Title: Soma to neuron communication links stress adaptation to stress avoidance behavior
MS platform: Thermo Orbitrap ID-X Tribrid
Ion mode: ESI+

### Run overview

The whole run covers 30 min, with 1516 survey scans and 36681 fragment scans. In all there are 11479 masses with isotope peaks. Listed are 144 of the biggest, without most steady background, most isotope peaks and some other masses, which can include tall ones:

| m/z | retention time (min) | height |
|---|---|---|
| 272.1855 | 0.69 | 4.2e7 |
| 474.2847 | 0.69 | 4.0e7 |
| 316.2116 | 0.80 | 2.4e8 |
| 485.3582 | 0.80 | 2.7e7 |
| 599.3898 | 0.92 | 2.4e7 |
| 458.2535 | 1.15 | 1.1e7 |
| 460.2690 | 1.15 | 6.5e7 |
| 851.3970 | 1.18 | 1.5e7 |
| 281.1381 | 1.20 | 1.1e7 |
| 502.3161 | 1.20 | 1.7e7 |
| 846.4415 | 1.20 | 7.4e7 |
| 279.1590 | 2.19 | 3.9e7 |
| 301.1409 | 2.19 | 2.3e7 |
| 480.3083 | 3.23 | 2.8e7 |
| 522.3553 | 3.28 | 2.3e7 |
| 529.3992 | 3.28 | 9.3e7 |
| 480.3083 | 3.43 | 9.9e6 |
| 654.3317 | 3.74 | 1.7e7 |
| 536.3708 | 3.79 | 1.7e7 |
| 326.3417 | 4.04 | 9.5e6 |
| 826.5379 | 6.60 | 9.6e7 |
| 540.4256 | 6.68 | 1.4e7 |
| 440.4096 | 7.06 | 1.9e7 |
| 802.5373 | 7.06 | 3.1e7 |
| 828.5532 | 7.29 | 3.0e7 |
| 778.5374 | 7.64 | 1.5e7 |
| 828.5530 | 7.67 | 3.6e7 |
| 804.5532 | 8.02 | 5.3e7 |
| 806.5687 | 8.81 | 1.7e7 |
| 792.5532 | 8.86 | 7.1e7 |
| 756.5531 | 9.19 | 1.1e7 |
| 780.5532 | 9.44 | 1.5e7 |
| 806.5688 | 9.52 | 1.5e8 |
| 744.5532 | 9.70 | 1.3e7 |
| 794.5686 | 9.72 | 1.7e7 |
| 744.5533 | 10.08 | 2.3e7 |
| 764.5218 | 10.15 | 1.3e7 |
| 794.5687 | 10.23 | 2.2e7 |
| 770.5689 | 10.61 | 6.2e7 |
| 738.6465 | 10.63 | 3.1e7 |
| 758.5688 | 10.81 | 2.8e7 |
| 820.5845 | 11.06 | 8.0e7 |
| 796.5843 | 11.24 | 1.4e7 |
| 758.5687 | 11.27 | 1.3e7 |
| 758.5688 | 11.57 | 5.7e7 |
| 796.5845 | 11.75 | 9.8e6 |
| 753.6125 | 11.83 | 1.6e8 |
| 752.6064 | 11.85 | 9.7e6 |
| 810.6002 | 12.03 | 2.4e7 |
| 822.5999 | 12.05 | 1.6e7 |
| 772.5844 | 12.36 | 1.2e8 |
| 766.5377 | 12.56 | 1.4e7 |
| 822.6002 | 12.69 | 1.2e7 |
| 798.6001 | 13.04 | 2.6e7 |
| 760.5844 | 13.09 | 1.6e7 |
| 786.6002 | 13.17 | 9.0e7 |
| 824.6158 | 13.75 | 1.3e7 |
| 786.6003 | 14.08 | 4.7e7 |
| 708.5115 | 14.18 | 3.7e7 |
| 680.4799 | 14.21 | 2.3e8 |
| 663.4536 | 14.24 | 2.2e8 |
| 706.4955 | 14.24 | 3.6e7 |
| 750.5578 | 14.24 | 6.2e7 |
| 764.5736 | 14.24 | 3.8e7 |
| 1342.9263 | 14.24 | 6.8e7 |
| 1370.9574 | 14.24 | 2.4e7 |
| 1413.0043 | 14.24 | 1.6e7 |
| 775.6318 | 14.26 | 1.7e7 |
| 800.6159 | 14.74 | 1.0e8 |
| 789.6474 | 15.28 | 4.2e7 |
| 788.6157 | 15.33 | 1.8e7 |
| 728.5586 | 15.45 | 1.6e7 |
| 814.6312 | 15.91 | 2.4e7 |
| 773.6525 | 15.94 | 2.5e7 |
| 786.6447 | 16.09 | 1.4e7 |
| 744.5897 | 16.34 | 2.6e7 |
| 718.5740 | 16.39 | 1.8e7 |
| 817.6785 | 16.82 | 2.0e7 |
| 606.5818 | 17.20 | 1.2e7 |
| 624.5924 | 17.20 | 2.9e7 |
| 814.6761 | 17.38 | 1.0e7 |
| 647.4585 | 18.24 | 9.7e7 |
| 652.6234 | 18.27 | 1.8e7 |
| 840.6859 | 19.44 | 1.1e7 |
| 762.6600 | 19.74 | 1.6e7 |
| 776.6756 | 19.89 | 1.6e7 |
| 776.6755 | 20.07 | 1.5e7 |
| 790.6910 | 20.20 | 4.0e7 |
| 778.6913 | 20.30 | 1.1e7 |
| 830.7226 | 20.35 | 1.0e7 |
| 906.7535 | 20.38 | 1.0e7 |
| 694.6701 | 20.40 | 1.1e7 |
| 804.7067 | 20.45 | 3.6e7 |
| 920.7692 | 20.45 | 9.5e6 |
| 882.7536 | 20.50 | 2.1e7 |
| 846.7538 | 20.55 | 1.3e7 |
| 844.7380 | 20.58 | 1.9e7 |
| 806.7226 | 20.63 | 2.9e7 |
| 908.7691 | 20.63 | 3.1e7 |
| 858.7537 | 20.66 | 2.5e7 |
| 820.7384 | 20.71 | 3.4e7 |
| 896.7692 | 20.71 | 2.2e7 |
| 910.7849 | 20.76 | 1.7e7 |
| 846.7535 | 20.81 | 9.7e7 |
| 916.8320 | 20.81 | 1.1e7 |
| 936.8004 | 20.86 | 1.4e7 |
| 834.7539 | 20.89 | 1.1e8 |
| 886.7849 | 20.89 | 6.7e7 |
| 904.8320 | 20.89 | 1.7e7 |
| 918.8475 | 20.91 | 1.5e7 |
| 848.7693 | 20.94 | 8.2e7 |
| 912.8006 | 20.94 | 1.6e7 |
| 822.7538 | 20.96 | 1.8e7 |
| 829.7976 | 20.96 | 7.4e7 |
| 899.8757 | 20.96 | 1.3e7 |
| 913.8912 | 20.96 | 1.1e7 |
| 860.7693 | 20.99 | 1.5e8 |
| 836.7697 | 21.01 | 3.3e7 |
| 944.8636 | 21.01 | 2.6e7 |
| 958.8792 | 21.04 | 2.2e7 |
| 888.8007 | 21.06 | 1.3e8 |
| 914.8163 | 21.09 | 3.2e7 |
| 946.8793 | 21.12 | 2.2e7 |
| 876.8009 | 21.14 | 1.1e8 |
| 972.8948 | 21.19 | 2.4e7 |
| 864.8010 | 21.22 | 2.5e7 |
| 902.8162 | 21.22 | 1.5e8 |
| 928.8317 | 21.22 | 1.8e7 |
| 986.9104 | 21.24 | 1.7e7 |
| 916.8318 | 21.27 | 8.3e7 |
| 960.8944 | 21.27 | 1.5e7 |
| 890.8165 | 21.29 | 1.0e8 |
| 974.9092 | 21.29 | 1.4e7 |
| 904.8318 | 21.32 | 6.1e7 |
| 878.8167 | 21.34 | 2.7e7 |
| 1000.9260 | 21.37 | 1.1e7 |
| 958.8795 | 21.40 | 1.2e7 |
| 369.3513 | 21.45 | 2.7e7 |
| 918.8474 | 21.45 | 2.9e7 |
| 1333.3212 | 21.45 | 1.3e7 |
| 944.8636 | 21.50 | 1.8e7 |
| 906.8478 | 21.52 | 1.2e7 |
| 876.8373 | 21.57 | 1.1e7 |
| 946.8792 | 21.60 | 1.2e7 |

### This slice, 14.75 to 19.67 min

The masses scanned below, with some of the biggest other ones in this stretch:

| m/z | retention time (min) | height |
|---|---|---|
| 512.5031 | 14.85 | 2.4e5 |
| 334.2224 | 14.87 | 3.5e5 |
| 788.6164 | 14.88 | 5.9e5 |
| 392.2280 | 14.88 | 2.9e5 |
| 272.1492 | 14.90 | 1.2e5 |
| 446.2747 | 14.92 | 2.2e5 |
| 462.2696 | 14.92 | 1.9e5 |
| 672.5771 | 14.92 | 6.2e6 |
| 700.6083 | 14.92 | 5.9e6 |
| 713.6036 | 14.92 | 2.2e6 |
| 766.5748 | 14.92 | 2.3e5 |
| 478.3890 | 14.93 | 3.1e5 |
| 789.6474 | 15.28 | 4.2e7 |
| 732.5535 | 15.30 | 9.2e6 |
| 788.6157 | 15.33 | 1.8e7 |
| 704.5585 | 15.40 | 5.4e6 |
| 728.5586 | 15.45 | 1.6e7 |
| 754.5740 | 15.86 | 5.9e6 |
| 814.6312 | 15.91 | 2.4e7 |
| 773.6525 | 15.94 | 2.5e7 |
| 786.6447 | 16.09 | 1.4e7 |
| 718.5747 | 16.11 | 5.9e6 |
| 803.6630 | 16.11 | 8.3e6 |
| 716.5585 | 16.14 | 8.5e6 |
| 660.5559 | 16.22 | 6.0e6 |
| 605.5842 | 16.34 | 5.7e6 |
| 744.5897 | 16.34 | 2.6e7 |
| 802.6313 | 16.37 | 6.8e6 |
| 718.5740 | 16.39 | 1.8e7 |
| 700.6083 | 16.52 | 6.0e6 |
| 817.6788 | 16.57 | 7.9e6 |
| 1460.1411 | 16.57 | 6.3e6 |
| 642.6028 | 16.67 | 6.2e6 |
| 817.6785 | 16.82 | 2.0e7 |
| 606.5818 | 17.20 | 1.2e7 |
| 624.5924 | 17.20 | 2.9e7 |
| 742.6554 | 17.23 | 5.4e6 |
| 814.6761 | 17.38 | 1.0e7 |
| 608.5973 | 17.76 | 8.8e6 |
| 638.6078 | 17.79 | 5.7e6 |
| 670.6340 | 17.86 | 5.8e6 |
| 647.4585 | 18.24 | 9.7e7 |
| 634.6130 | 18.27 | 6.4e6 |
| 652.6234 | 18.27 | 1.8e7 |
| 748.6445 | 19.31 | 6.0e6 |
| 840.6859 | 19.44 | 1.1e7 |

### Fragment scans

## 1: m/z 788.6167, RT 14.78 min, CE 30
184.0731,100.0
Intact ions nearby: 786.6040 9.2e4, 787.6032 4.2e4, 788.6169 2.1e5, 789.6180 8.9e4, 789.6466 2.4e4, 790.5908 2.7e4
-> Likely formula C44H86NO8P ([M+H]+, ion C44H87NO8P+).
Peak formulas, by exact mass:
  m/z 184.0731 C5H15NO4P+

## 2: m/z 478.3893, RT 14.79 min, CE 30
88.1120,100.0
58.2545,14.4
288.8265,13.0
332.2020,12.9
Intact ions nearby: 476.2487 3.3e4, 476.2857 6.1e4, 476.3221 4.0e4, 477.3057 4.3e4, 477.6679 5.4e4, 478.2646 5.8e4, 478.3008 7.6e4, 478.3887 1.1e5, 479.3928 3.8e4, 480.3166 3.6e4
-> Tentative composition C29H52NO4+. The spectrum may be mixed.
Peak formulas, by exact mass:
  m/z 88.1120 C5H14N+

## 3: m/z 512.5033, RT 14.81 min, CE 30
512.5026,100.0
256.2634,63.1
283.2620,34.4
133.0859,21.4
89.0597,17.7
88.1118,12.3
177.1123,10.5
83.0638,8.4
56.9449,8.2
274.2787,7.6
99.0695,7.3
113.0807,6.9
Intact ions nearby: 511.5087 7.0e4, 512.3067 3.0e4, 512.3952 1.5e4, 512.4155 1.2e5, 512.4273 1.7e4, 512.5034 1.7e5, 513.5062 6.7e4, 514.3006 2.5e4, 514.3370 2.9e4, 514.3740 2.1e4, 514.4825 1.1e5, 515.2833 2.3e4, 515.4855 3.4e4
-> Tentative composition C32H66NO3+. The spectrum may be mixed.
Peak formulas, by exact mass:
  m/z 512.5026 precursor
  m/z 283.2620 C18H35O2+
  m/z 256.2634 C16H34NO+
  m/z 88.1118 C5H14N+

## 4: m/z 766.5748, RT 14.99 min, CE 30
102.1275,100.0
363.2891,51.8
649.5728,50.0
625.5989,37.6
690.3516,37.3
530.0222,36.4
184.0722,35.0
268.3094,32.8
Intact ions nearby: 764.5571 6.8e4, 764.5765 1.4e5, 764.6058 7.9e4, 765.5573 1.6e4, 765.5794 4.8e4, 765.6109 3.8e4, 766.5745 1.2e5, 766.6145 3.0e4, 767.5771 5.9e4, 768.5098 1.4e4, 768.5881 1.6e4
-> Tentative composition C44H81NO7P+.

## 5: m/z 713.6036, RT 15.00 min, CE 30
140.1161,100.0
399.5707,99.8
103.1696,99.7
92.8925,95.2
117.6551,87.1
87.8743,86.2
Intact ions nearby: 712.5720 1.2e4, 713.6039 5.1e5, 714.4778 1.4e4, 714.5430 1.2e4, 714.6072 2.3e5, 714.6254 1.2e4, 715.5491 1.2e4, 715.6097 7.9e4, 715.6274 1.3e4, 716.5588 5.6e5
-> Tentative composition C41H81N2O7+. This ion alone may not settle the call. Some main peaks are unassigned, so the spectrum may be mixed.

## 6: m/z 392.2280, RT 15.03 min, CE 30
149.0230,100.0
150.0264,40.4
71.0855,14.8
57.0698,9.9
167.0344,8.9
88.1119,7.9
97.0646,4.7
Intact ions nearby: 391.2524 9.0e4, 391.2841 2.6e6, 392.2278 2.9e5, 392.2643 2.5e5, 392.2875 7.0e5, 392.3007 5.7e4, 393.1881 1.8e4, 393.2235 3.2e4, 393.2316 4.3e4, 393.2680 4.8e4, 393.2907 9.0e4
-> Tentative composition C18H34NO8+. This spectrum alone may not be enough to confirm it. The spectrum may be mixed.
Peak formulas, by exact mass:
  m/z 167.0344 C8H7O4+
  m/z 149.0230 C8H5O3+
  m/z 97.0646 C6H9O+
  m/z 71.0855 C5H11+
  m/z 57.0698 C4H9+

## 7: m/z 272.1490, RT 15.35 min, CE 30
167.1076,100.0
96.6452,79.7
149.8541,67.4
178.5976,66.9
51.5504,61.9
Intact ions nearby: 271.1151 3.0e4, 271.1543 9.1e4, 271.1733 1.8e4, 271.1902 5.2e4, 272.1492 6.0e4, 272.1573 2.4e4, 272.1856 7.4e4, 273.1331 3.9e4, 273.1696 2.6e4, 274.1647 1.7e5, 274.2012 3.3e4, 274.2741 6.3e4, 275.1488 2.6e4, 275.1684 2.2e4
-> Tentative composition C13H22NO5+. This ion alone may not settle the call. Some main peaks are unassigned, so the spectrum may be mixed. The spectrum may be mixed.

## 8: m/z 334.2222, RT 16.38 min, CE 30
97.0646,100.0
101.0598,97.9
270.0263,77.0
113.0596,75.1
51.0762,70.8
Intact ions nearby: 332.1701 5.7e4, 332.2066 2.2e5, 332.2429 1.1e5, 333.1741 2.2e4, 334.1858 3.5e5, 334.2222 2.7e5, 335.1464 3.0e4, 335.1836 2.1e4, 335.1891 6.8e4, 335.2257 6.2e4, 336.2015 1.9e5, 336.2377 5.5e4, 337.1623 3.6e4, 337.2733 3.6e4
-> Tentative composition C16H32NO6+. The spectrum may be mixed.
Peak formulas, by exact mass:
  m/z 113.0596 C6H9O2+
  m/z 101.0598 C5H9O2+
  m/z 97.0646 C6H9O+

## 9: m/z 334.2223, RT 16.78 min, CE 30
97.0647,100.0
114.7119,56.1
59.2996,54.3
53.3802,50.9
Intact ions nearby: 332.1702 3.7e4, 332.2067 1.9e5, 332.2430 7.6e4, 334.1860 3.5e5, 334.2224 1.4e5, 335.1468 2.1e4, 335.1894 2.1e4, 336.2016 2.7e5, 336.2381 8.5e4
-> Ion formula C16H32NO6+; adduct and structure open. This scan alone may not settle the call. Some main peaks are unassigned, so the spectrum may be mixed. The spectrum may be mixed.

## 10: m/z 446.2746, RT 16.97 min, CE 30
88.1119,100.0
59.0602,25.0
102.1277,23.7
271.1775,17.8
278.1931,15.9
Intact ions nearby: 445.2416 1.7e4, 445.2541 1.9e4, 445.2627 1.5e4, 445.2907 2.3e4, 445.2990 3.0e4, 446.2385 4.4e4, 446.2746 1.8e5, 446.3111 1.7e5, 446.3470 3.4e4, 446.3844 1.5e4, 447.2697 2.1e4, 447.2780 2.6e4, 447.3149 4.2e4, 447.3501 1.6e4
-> Fragments with one fitting formula: 102.1277 C6H16N+, 88.1119 C5H14N+, 59.0602 C2H7N2+. The spectrum may be mixed.

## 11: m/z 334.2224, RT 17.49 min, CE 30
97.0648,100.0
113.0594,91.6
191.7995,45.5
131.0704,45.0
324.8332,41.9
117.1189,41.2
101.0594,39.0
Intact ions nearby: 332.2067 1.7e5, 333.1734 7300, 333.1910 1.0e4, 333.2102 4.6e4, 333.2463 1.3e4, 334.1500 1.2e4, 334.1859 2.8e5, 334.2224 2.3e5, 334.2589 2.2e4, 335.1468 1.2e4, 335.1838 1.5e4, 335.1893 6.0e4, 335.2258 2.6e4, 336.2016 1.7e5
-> Ion formula C16H32NO6+; adduct and structure open.
Peak formulas, by exact mass:
  m/z 131.0704 C6H11O3+
  m/z 113.0594 C6H9O2+
  m/z 101.0594 C5H9O2+
  m/z 97.0648 C6H9O+

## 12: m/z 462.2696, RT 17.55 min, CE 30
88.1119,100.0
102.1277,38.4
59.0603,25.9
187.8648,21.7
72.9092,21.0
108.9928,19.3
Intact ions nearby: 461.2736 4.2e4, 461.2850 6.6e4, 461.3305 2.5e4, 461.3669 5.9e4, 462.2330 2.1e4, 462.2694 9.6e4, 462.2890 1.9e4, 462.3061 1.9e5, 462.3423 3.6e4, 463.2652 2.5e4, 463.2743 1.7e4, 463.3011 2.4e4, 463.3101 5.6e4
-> Fragments with one fitting formula: 102.1277 C6H16N+, 88.1119 C5H14N+, 59.0603 C2H7N2+. The spectrum may be mixed.

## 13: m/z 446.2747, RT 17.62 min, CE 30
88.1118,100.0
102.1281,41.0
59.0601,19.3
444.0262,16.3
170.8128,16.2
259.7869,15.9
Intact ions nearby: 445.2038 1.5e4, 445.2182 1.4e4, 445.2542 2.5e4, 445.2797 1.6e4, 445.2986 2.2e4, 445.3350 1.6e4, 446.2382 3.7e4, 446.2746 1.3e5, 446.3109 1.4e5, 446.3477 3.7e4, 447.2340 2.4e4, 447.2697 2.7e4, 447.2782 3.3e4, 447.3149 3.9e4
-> Fragments with one fitting formula: 88.1118 C5H14N+, 59.0601 C2H7N2+. The spectrum may be mixed.

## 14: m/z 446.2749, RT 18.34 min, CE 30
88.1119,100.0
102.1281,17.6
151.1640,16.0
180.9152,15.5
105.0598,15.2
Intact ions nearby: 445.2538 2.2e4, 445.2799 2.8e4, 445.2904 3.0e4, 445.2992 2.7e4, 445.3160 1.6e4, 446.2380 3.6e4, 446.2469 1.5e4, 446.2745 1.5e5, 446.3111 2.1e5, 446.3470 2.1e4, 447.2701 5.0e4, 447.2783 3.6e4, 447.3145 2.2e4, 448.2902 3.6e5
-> Fragments with one fitting formula: 88.1119 C5H14N+. The spectrum may be mixed.

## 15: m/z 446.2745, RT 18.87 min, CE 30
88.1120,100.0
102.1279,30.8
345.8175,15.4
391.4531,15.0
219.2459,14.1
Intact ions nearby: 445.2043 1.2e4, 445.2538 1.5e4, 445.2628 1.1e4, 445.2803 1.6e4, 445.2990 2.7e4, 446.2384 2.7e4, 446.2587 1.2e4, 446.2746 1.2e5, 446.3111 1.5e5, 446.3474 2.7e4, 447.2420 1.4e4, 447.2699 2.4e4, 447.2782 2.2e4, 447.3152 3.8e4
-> Candidate ion formulas, none certain: C22H40NO8+, score 0.59. Fragments with one fitting formula: 102.1279 C6H16N+, 88.1120 C5H14N+. The spectrum may be mixed.

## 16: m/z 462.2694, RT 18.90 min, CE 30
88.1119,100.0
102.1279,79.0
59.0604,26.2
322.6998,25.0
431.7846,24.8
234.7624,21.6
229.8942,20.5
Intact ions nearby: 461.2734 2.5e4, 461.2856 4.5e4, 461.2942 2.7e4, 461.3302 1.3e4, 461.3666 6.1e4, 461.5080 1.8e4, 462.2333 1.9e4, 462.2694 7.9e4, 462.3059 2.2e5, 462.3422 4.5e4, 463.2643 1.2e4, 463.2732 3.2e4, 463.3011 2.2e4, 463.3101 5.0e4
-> Fragments with one fitting formula: 102.1279 C6H16N+, 88.1119 C5H14N+, 59.0604 C2H7N2+. The spectrum may be mixed.

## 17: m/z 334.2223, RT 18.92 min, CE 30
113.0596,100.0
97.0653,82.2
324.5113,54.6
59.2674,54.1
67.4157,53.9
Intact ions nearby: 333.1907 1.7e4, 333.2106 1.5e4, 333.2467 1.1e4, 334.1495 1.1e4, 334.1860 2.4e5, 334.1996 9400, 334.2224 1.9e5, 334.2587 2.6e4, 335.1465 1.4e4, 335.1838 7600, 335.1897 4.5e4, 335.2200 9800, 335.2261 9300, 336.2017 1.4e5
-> Ion formula C16H32NO6+; adduct and structure open. This scan alone may not settle the call. The spectrum may be mixed.
Peak formulas, by exact mass:
  m/z 113.0596 C6H9O2+
  m/z 97.0653 C6H9O+

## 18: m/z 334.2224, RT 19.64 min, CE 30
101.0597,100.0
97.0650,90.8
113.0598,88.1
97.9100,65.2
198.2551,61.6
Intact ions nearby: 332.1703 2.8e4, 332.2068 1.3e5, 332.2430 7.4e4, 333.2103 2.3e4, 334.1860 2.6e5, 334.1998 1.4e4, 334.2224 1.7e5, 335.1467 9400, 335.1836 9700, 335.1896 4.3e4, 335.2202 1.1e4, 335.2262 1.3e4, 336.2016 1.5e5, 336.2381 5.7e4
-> Tentative composition C16H32NO6+. The spectrum may be mixed.
Peak formulas, by exact mass:
  m/z 113.0598 C6H9O2+
  m/z 101.0597 C5H9O2+
  m/z 97.0650 C6H9O+

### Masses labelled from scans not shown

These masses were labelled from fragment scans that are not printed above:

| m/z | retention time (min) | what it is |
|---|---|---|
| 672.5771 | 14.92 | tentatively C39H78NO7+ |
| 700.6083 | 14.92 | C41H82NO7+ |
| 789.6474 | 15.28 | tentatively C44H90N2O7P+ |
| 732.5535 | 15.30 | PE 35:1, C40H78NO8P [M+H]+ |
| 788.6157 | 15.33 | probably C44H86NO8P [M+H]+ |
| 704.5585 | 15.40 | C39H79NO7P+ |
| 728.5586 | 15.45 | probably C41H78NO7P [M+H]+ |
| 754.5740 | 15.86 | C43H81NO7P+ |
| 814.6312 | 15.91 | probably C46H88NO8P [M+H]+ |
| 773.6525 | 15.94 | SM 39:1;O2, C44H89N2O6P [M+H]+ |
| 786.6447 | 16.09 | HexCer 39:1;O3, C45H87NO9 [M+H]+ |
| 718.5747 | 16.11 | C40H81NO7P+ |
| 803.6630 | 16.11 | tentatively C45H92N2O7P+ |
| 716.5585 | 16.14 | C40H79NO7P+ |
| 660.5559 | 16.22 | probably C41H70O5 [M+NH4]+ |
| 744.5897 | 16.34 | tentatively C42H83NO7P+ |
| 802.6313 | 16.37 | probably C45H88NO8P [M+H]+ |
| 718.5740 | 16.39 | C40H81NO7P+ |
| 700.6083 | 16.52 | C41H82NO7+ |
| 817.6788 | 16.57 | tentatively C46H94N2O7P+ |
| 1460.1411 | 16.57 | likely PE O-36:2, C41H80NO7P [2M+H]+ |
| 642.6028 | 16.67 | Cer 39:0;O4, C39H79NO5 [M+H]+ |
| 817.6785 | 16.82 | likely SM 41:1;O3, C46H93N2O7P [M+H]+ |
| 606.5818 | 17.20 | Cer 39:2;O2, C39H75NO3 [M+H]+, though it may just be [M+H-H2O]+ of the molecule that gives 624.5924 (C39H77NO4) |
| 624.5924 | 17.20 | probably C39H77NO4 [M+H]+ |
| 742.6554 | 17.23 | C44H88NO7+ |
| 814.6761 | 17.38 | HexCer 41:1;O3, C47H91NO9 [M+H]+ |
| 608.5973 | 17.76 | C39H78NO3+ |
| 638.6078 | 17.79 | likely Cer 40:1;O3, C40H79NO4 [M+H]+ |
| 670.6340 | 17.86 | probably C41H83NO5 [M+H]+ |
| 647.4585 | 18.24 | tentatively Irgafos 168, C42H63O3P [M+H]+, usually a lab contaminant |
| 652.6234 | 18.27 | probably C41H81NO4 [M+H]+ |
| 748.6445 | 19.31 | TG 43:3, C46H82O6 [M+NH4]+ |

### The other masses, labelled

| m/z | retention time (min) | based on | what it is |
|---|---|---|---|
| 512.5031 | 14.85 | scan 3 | tentatively C32H66NO3+ (the spectrum may be mixed) |
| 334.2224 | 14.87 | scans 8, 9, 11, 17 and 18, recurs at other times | tentatively C16H32NO6+ (the spectrum may be mixed) (perhaps background, or a peak's tail) |
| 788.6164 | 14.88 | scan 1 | probably C44H86NO8P [M+H]+ |
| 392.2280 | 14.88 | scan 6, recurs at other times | tentatively C18H34NO8+ (the spectrum may be mixed) (perhaps background, or a peak's tail) |
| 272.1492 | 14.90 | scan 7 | tentatively C13H22NO5+ (the spectrum may be mixed) |
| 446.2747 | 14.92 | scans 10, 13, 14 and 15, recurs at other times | unknown (perhaps background, or a peak's tail) |
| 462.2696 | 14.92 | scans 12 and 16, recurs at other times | unknown (perhaps background, or a peak's tail) |
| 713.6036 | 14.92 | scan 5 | tentatively C41H81N2O7+ (the spectrum may be mixed) |
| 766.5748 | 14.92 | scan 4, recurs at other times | tentatively C44H81NO7P+ (perhaps background, or a peak's tail) |
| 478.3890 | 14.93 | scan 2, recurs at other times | tentatively C29H52NO4+ (the spectrum may be mixed) (perhaps background, or a peak's tail) |
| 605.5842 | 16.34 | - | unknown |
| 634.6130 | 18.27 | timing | probably [M+H-H2O]+ of the molecule that gives 652.6234 (C41H81NO4) |
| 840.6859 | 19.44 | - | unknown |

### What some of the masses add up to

- At 18.27 min, 2 masses probably come from one molecule, C41H81NO4: 652.6234 [M+H]+ and 634.6130 [M+H-H2O]+.